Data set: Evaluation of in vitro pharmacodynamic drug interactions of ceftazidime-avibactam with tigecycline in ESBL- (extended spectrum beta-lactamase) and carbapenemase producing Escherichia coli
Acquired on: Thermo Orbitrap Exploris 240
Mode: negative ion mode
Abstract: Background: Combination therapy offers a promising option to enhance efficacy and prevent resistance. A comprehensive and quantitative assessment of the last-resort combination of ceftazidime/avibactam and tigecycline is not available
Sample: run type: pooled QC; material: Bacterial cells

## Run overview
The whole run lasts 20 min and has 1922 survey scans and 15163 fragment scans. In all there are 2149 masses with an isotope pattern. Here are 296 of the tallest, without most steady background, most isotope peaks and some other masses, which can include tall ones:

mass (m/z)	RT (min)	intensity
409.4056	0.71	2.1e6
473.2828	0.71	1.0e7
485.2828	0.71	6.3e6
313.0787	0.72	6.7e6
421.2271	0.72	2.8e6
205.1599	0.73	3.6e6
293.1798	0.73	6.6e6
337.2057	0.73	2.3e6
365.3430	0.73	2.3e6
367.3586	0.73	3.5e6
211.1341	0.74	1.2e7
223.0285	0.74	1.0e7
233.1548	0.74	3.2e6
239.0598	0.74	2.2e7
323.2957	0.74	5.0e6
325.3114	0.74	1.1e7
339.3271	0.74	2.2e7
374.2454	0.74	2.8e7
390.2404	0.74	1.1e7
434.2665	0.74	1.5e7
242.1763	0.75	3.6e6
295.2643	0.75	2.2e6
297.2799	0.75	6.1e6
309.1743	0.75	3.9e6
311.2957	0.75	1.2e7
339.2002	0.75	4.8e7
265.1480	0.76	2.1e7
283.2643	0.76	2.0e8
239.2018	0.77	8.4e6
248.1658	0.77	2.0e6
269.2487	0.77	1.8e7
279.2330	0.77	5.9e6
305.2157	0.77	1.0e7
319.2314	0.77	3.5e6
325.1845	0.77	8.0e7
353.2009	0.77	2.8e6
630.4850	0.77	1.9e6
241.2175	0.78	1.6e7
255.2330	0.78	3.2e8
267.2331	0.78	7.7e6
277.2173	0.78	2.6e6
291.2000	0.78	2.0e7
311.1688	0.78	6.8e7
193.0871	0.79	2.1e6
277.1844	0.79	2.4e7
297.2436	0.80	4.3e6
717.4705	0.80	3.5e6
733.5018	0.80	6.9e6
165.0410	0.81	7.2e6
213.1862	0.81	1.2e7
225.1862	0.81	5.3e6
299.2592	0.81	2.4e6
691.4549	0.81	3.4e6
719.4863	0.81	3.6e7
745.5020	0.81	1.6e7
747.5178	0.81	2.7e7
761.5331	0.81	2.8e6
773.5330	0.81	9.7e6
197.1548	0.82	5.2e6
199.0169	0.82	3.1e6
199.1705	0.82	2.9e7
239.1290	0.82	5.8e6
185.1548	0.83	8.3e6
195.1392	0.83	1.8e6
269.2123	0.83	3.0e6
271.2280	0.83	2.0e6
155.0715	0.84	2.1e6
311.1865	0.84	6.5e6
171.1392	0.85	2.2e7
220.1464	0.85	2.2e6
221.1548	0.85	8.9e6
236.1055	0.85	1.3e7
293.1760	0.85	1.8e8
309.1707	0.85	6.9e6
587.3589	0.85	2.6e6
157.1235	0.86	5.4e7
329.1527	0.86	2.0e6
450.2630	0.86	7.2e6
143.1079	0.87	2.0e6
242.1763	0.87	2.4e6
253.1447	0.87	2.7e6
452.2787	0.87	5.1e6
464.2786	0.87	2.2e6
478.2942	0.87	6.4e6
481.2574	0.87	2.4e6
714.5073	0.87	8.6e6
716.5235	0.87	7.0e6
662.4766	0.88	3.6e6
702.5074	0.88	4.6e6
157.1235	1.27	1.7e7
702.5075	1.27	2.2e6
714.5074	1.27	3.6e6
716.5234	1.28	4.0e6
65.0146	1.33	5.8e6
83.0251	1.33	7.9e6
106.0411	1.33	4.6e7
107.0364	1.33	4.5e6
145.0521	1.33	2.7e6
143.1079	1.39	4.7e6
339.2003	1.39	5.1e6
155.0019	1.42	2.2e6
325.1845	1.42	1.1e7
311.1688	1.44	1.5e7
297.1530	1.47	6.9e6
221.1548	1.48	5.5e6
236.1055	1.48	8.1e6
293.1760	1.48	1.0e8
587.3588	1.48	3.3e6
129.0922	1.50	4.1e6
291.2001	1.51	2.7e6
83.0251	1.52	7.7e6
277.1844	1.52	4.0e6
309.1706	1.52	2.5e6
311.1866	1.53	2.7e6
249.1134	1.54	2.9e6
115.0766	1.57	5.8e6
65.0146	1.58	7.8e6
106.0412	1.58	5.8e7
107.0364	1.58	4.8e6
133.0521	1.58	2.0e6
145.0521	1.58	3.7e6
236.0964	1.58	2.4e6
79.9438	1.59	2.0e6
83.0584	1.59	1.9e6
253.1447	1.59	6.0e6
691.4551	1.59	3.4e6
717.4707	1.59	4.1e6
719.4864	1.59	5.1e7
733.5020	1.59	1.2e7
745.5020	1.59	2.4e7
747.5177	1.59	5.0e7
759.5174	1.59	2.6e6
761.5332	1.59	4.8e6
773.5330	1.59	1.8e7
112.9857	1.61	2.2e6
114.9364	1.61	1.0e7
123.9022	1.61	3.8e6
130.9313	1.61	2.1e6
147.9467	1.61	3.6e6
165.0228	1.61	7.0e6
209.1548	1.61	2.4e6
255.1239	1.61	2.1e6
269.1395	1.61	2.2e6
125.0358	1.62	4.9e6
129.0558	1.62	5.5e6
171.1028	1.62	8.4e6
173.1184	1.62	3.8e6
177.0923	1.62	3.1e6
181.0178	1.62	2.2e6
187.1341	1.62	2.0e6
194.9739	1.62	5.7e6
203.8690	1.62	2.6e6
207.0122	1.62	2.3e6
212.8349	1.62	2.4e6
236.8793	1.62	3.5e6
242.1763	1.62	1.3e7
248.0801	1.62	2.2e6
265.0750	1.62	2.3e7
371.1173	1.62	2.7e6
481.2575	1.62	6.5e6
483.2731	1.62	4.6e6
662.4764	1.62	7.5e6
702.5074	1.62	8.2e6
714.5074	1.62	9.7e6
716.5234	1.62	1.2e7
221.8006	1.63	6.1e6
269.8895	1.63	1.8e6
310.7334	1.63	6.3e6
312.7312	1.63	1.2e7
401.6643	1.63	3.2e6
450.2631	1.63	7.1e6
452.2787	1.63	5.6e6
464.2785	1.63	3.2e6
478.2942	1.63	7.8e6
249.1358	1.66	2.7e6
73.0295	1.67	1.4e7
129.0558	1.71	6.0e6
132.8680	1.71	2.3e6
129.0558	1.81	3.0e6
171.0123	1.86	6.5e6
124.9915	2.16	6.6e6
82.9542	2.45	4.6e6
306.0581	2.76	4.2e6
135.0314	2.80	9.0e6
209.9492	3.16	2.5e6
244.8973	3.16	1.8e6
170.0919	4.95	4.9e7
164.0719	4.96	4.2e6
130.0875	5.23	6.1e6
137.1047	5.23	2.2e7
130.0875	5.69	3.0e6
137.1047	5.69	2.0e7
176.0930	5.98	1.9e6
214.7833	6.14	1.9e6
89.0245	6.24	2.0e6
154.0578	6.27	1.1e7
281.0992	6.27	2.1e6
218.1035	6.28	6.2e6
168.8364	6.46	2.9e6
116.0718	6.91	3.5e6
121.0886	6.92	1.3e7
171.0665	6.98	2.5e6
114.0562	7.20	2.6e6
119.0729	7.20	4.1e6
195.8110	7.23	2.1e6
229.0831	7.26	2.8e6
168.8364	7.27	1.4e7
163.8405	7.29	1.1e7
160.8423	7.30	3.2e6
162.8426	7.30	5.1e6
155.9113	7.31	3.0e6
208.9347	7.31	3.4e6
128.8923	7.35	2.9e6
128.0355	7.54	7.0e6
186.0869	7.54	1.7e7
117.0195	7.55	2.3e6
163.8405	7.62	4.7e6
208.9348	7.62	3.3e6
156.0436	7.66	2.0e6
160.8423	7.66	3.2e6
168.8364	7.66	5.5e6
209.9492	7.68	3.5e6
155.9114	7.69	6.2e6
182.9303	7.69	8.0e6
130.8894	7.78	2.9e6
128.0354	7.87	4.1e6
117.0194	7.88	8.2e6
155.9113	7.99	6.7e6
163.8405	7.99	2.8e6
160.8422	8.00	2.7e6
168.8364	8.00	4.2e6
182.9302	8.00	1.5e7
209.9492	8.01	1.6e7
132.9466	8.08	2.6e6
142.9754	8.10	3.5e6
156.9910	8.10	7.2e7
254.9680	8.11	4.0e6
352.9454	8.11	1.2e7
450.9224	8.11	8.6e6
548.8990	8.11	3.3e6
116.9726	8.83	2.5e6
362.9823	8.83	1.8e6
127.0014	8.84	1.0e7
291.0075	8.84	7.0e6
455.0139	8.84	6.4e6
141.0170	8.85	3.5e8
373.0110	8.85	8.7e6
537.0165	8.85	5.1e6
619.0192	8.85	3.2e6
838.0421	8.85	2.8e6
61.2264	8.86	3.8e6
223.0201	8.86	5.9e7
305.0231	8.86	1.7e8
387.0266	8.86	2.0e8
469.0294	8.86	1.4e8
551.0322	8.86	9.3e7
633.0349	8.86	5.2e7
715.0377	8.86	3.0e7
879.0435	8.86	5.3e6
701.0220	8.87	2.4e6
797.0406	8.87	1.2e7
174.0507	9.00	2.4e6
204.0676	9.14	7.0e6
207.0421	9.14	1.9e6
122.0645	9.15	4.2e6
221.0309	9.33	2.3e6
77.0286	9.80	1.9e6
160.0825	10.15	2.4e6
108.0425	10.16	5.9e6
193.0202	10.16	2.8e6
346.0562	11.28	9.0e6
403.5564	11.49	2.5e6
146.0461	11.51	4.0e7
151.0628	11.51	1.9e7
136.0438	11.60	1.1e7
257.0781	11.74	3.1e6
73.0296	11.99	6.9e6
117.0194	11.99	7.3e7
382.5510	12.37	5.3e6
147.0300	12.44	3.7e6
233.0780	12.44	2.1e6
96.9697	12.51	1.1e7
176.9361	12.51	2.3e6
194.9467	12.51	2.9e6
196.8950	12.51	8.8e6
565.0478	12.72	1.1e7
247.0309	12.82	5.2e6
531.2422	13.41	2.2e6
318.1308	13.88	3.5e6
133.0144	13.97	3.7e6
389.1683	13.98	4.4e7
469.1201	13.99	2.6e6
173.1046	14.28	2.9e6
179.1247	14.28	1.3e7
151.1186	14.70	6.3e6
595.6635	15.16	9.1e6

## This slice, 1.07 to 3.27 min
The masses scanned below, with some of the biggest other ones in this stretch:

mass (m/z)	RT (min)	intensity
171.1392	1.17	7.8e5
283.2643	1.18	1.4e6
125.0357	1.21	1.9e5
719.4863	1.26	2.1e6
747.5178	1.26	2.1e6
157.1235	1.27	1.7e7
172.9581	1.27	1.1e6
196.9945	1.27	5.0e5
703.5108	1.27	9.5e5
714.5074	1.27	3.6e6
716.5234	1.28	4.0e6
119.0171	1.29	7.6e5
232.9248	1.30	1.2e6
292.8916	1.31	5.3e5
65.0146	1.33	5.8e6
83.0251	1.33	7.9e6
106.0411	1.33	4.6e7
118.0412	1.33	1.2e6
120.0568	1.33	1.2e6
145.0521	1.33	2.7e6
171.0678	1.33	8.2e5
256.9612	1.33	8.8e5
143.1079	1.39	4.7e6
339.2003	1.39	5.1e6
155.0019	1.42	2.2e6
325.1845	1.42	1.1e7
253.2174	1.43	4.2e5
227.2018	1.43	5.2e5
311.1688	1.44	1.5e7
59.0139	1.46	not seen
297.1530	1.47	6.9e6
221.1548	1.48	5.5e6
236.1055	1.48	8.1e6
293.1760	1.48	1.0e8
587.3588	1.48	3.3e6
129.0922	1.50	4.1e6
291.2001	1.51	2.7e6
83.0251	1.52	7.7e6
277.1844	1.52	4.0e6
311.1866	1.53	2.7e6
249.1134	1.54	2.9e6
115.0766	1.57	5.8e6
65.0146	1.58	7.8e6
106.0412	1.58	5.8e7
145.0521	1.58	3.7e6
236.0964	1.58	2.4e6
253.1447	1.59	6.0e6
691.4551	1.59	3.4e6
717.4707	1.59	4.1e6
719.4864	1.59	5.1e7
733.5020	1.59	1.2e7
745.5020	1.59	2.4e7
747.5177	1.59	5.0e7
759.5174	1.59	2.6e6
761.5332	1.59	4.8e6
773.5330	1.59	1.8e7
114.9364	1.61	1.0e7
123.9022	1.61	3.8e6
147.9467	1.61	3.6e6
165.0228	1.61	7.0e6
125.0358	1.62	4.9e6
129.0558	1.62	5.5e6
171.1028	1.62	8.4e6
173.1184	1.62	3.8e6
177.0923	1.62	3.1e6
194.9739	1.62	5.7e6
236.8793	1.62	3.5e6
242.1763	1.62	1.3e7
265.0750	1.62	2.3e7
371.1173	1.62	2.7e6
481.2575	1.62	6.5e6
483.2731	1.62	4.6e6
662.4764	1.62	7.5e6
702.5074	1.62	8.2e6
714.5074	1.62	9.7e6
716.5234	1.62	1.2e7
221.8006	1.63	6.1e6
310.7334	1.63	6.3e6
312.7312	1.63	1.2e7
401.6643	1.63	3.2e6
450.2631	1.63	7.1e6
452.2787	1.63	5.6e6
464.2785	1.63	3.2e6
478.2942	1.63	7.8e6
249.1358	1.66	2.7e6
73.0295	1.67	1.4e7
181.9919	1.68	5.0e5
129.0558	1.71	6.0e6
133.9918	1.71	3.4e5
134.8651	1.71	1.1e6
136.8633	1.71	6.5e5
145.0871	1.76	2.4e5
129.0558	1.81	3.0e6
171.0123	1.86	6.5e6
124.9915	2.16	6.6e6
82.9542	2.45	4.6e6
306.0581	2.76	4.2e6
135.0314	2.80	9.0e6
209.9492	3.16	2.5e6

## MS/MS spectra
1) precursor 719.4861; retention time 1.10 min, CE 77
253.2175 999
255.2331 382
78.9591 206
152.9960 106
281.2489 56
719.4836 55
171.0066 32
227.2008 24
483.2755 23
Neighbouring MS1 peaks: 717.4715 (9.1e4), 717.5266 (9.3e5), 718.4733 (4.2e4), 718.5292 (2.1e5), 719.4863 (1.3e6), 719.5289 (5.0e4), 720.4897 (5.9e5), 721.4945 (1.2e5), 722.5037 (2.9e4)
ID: Fragments are those of a phosphatidylglycerol (or its isomer BMP). Mass fits PG 16:0_16:1, C38H73O10P, as [M-H]-.
Assigned peaks: m/z 719.4836 C38H72O10P- (precursor) | m/z 281.2489 C18H33O2- | m/z 255.2331 C16H31O2- | m/z 253.2175 C16H29O2- | m/z 152.9960 C3H6O5P- | m/z 78.9591 O3P-

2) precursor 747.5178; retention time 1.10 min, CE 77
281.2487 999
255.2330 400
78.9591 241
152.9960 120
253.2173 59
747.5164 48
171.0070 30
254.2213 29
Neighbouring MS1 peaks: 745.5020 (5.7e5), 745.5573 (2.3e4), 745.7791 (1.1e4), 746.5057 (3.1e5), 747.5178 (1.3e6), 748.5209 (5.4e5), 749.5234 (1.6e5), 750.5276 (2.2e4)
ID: phosphatidylglycerol (or its isomer BMP); PG 16:0_18:1; C40H77O10P; [M-H]-.
Assigned peaks: m/z 747.5164 C40H76O10P- (precursor) | m/z 281.2487 C18H33O2- | m/z 255.2330 C16H31O2- | m/z 253.2173 C16H29O2- | m/z 152.9960 C3H6O5P- | m/z 78.9591 O3P-

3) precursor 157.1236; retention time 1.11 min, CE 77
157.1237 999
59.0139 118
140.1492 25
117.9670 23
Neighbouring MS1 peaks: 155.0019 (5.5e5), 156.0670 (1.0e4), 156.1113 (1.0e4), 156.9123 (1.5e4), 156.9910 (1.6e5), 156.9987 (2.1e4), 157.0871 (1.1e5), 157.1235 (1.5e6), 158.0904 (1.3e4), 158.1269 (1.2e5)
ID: Likely formula C9H18O2 ([M-H]-, ion C9H17O2-).
Assigned peaks: m/z 157.1237 C9H17O2- (precursor) | m/z 59.0139 C2H3O2-
Ranked candidates for C9H18O2 [M-H]-: Heptyl acetate, CCCCCCCOC(C)=O 0.08 | 3,5,5-trimethyl-hexanoic acid, CC(CC(=O)O)CC(C)(C)C 0.07 | 7-methyloctanoic acid, CC(C)CCCCCC(=O)O 0.04 | 4-Methyl-octanoic Acid, CCCCC(C)CCC(=O)O 0.03 | other 0.78

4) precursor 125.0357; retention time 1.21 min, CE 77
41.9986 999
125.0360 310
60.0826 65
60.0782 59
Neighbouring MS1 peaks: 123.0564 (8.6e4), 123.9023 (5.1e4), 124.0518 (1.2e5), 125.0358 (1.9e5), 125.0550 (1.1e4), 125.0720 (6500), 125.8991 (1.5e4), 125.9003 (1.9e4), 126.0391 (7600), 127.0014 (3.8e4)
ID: Composition C5H5N2O2-; not identified further.
Assigned peaks: m/z 125.0360 C5H5N2O2- (precursor) | m/z 41.9986 CNO-

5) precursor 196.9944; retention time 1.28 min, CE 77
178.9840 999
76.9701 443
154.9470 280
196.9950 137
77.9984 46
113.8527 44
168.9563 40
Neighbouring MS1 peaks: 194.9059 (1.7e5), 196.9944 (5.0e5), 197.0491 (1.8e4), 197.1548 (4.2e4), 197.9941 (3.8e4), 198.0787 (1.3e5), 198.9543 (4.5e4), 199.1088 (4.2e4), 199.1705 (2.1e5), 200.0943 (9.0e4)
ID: Reads as inorganic or metal-containing ion.

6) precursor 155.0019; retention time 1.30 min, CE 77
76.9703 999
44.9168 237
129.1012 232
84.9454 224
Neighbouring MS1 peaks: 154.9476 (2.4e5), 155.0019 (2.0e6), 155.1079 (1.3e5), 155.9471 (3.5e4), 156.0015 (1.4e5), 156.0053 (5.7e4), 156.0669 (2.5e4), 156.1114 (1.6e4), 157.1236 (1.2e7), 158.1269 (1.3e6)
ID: Best ion formula, uncertain: C3H7O5S-.
Assigned peaks: m/z 76.9703 CHO2S-
Ranked candidates for C3H8O5S [M-H]-: methyl 2,2-dihydroxyethanesulfonate, COS(=O)(=O)CC(O)O 0.14 | 2-hydroxypropan-2-yl hydrogen sulfate, CC(C)(O)OS(=O)(=O)O 0.03 | other 0.83

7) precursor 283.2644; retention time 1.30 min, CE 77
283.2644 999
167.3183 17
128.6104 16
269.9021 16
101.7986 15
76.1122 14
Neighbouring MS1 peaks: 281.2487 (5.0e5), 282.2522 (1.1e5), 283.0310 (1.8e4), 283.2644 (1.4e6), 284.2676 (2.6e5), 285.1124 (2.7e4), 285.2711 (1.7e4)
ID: Composition C18H35O2-; not identified further. A better scan would help confirm this.

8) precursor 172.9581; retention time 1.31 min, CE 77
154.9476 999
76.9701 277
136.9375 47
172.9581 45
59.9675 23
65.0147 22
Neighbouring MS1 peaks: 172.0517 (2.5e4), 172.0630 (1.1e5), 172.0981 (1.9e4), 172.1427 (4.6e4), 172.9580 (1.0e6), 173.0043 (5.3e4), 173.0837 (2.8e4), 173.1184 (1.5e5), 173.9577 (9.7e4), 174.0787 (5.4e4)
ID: Best ion formula, uncertain: C2H5O5S2-. A better scan would help confirm this.
Assigned peaks: m/z 172.9581 C2H5O5S2- (precursor) | m/z 154.9476 C2H3O4S2- | m/z 136.9375 C2HO3S2- | m/z 76.9701 CHO2S-

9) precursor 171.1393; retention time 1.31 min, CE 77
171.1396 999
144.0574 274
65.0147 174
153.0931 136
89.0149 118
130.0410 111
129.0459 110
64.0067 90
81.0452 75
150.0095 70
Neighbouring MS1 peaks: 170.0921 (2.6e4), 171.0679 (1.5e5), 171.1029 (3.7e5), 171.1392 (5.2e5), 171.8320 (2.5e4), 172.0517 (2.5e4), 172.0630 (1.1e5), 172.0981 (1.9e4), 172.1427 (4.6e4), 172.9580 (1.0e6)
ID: Best ion formula, uncertain: C10H19O2-. A better scan would help confirm this. The spectrum may be mixed.

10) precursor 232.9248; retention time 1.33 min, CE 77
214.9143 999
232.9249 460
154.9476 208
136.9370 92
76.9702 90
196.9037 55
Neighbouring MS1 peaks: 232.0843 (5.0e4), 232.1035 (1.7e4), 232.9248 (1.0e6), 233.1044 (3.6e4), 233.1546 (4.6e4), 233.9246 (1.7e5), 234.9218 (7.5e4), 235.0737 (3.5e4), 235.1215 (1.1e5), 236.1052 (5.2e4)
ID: Reads as inorganic or metal-containing ion.

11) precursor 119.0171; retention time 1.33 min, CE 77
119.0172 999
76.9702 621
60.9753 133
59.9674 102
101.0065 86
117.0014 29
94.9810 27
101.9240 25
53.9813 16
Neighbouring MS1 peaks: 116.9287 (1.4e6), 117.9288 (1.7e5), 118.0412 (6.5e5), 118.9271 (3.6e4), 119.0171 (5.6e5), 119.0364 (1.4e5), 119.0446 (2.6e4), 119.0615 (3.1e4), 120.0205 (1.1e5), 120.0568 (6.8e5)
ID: Precursor loses H2O to 101.0065, C3H6 to 76.9702. Formula: undetermined. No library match.

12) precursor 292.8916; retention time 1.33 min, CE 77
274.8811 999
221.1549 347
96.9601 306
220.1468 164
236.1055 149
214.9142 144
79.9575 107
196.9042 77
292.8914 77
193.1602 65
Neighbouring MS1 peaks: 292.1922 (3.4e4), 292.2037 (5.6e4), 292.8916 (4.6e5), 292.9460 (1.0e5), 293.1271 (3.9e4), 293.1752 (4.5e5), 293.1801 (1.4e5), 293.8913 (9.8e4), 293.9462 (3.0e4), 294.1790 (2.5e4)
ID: Reads as inorganic or metal-containing ion. A better scan would help confirm this. The spectrum may be mixed.

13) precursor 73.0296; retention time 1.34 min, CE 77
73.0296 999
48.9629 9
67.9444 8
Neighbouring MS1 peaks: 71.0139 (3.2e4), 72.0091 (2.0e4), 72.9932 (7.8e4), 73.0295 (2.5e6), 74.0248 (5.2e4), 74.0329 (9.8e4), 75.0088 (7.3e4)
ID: Composition C3H5O2-; not identified further. A better scan would help confirm this.

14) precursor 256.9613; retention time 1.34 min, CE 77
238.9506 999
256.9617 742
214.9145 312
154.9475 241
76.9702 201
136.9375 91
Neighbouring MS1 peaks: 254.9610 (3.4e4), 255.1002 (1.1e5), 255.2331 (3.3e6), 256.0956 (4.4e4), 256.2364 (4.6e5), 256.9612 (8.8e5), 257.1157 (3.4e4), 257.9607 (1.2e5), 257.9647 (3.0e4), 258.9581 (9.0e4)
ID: Reads as inorganic or metal-containing ion.

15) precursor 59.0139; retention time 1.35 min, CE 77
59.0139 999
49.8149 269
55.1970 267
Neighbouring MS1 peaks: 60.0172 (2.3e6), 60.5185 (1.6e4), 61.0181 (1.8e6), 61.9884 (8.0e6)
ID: Composition C2H3O2-; not identified further. A better scan would help confirm this.

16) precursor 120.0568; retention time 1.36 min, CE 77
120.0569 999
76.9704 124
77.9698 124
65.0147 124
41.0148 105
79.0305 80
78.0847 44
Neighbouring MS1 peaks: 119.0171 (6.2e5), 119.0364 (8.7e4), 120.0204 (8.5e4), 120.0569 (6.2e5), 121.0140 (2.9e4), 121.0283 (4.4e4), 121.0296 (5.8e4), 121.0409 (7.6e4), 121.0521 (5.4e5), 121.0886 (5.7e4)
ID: Likely formula C6H7N3 ([M-H]-, ion C6H6N3-).
Assigned peaks: m/z 120.0569 C6H6N3- (precursor) | m/z 79.0305 C4H3N2- | m/z 65.0147 C3HN2-
Ranked candidates for C6H7N3 [M-H]-: 2,5-dimethyl-1H-imidazole-4-carbonitrile, Cc1nc(C#N)c(C)[nH]1 0.07 | 3,5-dimethyl-1H-pyrazole-4-carbonitrile, Cc1n[nH]c(C)c1C#N 0.06 | other 0.87

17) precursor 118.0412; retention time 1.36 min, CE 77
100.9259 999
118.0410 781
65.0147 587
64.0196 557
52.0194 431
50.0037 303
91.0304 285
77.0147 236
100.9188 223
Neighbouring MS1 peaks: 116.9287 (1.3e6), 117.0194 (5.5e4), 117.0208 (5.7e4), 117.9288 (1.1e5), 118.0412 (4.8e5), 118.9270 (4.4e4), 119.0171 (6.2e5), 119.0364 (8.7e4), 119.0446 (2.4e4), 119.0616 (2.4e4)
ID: Likely formula C6H5N3 ([M-H]-, ion C6H4N3-).
Assigned peaks: m/z 118.0410 C6H4N3- (precursor) | m/z 91.0304 C5H3N2- | m/z 77.0147 C4HN2- | m/z 65.0147 C3HN2- | m/z 64.0196 C4H2N- | m/z 52.0194 C3H2N- | m/z 50.0037 C3N-
Ranked candidates for C6H5N3 [M-H]-: 5H-pyrrolo[2,3-b]pyrazine, c1cnc2[nH]ccc2n1 0.07 | propane-1,1,3-tricarbonitrile, N#CCCC(C#N)C#N 0.05 | Pyrazolopyrimidine, c1cnc2ccnn2c1 0.03 | other 0.85

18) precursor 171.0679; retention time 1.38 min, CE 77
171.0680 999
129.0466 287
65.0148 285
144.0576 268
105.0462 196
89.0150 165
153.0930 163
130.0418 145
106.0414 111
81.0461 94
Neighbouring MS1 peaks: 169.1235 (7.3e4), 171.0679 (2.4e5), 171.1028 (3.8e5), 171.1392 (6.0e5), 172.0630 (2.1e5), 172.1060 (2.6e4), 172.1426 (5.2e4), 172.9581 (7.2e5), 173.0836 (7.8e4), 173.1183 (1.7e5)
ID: Likely formula C9H8N4 ([M-H]-, ion C9H7N4-). A better scan would help confirm this. The spectrum may be mixed.
Assigned peaks: m/z 171.0680 C9H7N4- (precursor) | m/z 144.0576 C8H6N3- | m/z 130.0418 C7H4N3- | m/z 129.0466 C8H5N2- | m/z 106.0414 C5H4N3- | m/z 105.0462 C6H5N2- | m/z 65.0148 C3HN2-
Ranked candidates for C9H8N4 [M-H]-: CN(C=CC=C(C#N)C#N)CC#N 0.10 | other 0.90

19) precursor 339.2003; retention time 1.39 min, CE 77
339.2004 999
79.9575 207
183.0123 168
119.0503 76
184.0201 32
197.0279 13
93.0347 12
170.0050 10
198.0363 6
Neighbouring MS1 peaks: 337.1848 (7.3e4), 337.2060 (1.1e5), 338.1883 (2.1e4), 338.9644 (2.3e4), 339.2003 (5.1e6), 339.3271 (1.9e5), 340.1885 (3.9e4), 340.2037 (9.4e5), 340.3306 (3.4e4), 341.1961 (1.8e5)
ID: Probably not a sample metabolite as such: calcium adduct ion, CaC13H35N2O3S-.

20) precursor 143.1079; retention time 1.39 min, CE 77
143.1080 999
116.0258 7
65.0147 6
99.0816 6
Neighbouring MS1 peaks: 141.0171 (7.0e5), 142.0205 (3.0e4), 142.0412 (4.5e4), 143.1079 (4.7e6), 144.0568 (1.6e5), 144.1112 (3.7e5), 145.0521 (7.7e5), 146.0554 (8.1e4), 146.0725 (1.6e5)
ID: Likely formula C8H16O2 ([M-H]-, ion C8H15O2-).

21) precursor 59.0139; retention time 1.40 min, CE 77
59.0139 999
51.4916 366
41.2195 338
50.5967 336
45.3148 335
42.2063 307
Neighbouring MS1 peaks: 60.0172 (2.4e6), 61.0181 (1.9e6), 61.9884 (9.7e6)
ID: Composition C2H3O2-; not identified further. A better scan would help confirm this.

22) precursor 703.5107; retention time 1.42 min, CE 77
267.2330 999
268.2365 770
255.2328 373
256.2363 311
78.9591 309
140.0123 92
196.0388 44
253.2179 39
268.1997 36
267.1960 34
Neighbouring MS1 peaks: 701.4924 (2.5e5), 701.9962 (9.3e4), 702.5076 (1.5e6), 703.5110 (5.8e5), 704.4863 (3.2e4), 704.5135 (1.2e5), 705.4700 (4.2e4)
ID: Lipid PE 33:1 (C38H74NO8P, [M-H]-); chains and positions are not fixed. What was isolated is the M+1 isotope of that ion.

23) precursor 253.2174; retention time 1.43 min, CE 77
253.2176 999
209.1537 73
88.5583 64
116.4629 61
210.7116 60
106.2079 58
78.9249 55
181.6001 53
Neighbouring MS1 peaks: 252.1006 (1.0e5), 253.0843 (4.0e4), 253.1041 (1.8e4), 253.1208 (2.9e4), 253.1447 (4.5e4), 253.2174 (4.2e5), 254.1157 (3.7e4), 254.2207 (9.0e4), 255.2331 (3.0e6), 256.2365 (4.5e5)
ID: Composition C16H29O2-; not identified further. A better scan would help confirm this.

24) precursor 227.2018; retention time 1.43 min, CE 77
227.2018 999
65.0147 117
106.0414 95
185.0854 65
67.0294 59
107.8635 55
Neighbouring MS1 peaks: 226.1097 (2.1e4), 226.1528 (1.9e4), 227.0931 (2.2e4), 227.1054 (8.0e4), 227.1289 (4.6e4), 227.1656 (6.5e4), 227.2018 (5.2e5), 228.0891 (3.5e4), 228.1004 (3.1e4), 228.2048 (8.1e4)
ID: Composition C14H27O2-; not identified further. May be an in-source fragment.

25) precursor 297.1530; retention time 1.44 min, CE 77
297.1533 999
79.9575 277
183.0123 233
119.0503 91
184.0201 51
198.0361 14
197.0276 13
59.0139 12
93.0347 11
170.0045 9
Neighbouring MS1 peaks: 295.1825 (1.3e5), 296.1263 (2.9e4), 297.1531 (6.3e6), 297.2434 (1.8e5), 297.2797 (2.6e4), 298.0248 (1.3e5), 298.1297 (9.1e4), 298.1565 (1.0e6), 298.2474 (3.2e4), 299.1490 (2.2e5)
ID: [M-H]- of C16H26O3S; a weak lead is 4-decan-3-ylbenzenesulfonic acid, CCCCCCCC(CC)c1ccc(S(=O)(=O)O)cc1 or something close to it.
Assigned peaks: m/z 297.1533 C16H25O3S- (precursor) | m/z 197.0276 C9H9O3S- | m/z 184.0201 C8H8O3S-• | m/z 183.0123 C8H7O3S- | m/z 119.0503 C8H7O- | m/z 59.0139 C2H3O2-
Ranked candidates for C16H26O3S [M-H]-: 4-decan-3-ylbenzenesulfonic acid, CCCCCCCC(CC)c1ccc(S(=O)(=O)O)cc1 0.26 | 4-decan-5-ylbenzenesulfonic acid, CCCCCC(CCCC)c1ccc(S(=O)(=O)O)cc1 0.13 | C10-LAS, CCCCCCC(CCC)c1ccc(S(=O)(=O)O)cc1 0.10 | 4-decan-2-ylbenzenesulfonic acid, CCCCCCCCC(C)c1ccc(S(=O)(=O)O)cc1 0.09 | other 0.42

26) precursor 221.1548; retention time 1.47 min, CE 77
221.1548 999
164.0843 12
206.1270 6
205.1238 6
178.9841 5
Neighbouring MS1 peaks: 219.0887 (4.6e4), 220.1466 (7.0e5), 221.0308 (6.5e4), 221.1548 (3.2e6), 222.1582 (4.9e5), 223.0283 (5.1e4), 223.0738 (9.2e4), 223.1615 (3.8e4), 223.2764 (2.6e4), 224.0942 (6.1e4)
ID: [M-H]- of C14H22O2; a weak lead is 2,5-Di-tert-butylhydroquinone, CC(C)(C)c1cc(O)c(C(C)(C)C)cc1O or something close to it.
Assigned peaks: m/z 221.1548 C14H21O2- (precursor) | m/z 205.1238 C13H17O2- | m/z 164.0843 C10H12O2-•
Ranked candidates for C14H22O2 [M-H]-: 2,5-Di-tert-butylhydroquinone, CC(C)(C)c1cc(O)c(C(C)(C)C)cc1O 0.37 | 2,6-Di-tert-butylhydroquinone, CC(C)(C)c1cc(O)cc(C(C)(C)C)c1O 0.18 | 3,5-ditert-butylbenzene-1,2-diol, CC(C)(C)c1cc(O)c(O)c(C(C)(C)C)c1 0.04 | other 0.41

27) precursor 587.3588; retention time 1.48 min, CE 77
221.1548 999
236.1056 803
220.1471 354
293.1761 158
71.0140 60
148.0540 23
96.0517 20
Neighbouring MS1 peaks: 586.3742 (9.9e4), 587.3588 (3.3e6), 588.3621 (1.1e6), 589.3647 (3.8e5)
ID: Best ion formula, uncertain: C34H51O8-.
Assigned peaks: m/z 293.1761 C17H25O4- | m/z 236.1056 C13H16O4-• | m/z 221.1548 C14H21O2- | m/z 220.1471 C14H20O2-• | m/z 71.0140 C3H3O2-

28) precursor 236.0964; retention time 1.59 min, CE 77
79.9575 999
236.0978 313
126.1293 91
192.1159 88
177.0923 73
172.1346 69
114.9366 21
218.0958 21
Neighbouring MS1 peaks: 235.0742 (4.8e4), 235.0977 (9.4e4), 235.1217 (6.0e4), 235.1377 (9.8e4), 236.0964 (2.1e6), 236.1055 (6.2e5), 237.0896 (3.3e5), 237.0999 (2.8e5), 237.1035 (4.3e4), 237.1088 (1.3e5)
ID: Likely formula C9H19NO4S ([M-H]-, ion C9H18NO4S-).
Assigned peaks: m/z 236.0978 C9H18NO4S- (precursor) | m/z 172.1346 C9H18NO2- | m/z 126.1293 C8H16N-
Ranked candidates for C9H19NO4S [M-H]-: (dibutylamino)-oxomethanesulfonic acid, CCCCN(CCCC)C(=O)S(=O)(=O)O 0.11 | other 0.89

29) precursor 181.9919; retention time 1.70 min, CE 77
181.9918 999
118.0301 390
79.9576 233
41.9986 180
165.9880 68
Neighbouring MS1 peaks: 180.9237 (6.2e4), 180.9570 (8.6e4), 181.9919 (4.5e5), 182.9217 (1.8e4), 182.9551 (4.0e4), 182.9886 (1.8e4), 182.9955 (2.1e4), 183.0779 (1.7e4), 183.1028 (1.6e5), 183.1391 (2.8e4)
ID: Likely formula C7H5NO3S ([M-H]-, ion C7H4NO3S-).
Assigned peaks: m/z 181.9918 C7H4NO3S- (precursor) | m/z 118.0301 C7H4NO- | m/z 41.9986 CNO-

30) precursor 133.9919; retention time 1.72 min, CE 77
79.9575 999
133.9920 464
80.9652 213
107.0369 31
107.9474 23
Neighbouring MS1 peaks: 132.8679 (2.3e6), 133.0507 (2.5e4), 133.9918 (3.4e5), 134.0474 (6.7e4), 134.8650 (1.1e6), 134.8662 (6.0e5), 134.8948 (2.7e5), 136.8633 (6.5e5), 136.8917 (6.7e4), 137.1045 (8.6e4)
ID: Likely formula C3H5NO3S ([M-H]-, ion C3H4NO3S-).
Assigned peaks: m/z 133.9920 C3H4NO3S- (precursor) | m/z 80.9652 HO3S-

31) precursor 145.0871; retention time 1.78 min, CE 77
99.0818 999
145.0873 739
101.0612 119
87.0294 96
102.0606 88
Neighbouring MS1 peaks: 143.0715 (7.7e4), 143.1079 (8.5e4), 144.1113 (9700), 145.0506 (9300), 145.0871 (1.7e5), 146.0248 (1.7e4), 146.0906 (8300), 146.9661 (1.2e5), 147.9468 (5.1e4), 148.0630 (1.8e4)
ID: Composition C7H13O3-; not identified further.
Assigned peaks: m/z 145.0873 C7H13O3- (precursor) | m/z 101.0612 C5H9O2- | m/z 99.0818 C6H11O-

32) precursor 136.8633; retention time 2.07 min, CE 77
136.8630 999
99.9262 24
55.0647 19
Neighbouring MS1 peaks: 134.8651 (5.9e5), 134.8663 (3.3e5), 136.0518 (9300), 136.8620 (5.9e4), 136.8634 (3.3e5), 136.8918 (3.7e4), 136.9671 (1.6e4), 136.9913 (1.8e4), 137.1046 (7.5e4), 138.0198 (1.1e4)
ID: Reads as inorganic or metal-containing ion. A better scan would help confirm this.

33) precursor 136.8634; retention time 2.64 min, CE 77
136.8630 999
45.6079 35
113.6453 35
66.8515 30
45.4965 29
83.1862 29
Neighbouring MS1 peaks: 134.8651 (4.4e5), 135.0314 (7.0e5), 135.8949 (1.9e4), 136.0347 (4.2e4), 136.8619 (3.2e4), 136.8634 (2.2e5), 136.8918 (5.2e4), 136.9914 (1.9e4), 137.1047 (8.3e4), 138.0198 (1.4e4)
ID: Reads as inorganic or metal-containing ion. A better scan would help confirm this.

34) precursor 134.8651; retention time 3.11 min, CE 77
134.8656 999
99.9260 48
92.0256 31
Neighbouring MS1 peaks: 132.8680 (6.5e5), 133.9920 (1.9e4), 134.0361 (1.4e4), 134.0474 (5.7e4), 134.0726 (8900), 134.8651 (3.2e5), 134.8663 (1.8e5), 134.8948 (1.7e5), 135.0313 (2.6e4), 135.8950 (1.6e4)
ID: Reads as inorganic or metal-containing ion. A better scan would help confirm this. The spectrum may be mixed.

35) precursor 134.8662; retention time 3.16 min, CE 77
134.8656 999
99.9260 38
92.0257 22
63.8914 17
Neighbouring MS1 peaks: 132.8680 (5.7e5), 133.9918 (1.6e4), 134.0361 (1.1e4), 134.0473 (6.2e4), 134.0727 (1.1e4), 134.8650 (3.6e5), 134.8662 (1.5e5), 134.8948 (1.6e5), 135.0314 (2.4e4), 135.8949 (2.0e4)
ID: Reads as inorganic or metal-containing ion. A better scan would help confirm this. The spectrum may be mixed.

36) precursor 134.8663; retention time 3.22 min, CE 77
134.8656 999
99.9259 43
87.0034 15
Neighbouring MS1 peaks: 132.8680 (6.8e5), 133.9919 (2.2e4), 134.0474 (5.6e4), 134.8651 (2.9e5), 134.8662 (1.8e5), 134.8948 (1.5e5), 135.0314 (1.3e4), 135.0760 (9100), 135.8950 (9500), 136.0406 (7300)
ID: Reads as inorganic or metal-containing ion. A better scan would help confirm this. The spectrum may be mixed.

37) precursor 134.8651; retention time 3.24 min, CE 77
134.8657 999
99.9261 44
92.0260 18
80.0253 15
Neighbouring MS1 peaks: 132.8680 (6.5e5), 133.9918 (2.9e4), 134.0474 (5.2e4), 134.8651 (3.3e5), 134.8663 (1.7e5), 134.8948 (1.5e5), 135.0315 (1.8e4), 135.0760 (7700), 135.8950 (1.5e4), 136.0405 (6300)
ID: Reads as inorganic or metal-containing ion. A better scan would help confirm this. The spectrum may be mixed.

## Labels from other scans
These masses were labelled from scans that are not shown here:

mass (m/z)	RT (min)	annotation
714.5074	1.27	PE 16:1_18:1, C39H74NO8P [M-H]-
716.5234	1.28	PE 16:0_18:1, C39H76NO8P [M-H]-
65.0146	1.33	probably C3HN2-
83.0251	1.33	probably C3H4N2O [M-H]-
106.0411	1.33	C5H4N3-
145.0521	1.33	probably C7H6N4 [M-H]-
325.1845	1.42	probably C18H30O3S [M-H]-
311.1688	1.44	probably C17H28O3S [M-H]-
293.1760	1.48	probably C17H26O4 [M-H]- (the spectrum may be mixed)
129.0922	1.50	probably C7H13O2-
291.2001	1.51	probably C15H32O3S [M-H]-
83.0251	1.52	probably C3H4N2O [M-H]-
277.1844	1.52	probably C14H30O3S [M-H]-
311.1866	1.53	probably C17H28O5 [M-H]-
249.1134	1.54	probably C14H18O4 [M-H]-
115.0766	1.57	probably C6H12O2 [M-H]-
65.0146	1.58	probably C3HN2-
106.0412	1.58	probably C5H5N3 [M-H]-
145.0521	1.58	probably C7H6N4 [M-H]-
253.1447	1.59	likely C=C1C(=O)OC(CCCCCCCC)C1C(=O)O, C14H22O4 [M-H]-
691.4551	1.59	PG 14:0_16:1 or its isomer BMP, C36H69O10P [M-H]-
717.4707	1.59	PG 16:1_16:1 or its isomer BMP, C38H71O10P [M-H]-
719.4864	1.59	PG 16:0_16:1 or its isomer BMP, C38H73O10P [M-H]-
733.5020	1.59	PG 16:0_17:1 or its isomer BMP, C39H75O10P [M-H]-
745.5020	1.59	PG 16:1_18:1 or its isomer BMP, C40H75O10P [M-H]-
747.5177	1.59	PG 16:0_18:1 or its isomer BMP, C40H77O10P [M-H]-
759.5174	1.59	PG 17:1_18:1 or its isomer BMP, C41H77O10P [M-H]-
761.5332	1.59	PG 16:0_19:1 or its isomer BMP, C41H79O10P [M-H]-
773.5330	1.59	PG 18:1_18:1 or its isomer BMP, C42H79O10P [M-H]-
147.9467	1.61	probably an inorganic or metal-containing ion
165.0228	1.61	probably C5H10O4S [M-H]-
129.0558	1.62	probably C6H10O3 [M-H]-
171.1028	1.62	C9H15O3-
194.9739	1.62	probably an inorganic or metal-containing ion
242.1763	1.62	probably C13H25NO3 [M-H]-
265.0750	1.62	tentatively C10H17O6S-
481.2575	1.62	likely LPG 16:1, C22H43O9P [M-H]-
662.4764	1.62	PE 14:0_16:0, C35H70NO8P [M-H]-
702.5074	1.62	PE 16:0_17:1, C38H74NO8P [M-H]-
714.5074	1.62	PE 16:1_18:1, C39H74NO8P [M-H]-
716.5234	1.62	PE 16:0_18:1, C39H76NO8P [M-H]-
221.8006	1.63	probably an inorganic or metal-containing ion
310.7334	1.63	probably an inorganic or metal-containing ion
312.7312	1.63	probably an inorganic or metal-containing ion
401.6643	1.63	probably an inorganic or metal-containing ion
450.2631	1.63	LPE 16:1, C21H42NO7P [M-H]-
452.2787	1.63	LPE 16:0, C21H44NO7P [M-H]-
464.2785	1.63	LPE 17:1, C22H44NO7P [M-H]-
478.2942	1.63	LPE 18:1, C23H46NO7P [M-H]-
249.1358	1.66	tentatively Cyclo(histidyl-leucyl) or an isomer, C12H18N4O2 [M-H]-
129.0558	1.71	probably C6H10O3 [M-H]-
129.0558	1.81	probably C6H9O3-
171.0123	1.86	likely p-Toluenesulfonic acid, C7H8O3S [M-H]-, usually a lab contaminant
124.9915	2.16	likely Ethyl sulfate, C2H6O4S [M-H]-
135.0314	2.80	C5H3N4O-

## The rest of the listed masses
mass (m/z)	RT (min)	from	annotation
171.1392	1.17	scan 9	tentatively C10H19O2- (the spectrum may be mixed)
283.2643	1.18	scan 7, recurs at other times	probably C18H35O2- (perhaps background, or a peak's tail)
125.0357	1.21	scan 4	C5H5N2O2-
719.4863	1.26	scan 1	PG 16:0_16:1 or its isomer BMP, C38H73O10P [M-H]-
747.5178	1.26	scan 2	PG 16:0_18:1 or its isomer BMP, C40H77O10P [M-H]-
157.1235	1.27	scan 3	probably C9H18O2 [M-H]-
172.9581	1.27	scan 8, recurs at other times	tentatively C2H5O5S2- (perhaps background, or a peak's tail)
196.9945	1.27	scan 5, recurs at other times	probably an inorganic or metal-containing ion (perhaps background, or a peak's tail)
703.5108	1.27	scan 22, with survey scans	probably an isotope peak of 702.5075
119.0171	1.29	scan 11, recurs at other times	not assigned (perhaps background, or a peak's tail)
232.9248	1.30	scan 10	probably an inorganic or metal-containing ion
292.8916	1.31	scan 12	probably an inorganic or metal-containing ion
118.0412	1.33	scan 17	probably C6H5N3 [M-H]-
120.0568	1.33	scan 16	probably C6H7N3 [M-H]-
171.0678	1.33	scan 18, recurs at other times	probably C9H8N4 [M-H]- (the spectrum may be mixed) (perhaps background, or a peak's tail)
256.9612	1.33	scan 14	probably an inorganic or metal-containing ion
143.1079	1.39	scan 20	probably C8H16O2 [M-H]-
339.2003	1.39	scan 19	probably a calcium adduct ion
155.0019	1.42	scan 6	tentatively C3H7O5S-
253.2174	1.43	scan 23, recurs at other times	probably C16H29O2- (perhaps background, or a peak's tail)
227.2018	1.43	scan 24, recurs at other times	probably C14H27O2- (perhaps background, or a peak's tail)
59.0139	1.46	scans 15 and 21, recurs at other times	probably C2H3O2- (not in the survey scan, so doubtful) (perhaps background, or a peak's tail)
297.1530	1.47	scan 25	tentatively 4-decan-3-ylbenzenesulfonic acid or an isomer, C16H26O3S [M-H]-, usually a lab contaminant
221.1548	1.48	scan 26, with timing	tentatively 2,5-Di-tert-butylhydroquinone or an isomer, C14H22O2 [M-H]-, usually a lab contaminant, though it may just be an in-source fragment of the molecule that gives 587.3588 (tentatively C34H51O8-)
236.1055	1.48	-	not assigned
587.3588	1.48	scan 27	tentatively C34H51O8-
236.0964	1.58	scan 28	probably C9H19NO4S [M-H]-
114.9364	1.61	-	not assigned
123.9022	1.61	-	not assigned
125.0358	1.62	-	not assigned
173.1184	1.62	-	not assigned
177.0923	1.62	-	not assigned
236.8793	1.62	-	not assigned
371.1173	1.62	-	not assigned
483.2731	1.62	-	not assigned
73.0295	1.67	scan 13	probably C3H5O2-
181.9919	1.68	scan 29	probably C7H5NO3S [M-H]-
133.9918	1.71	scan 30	probably C3H5NO3S [M-H]-
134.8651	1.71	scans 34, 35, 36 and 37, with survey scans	probably an isotope peak of 132.8680
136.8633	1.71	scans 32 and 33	probably an inorganic or metal-containing ion
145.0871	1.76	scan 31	C7H13O3-
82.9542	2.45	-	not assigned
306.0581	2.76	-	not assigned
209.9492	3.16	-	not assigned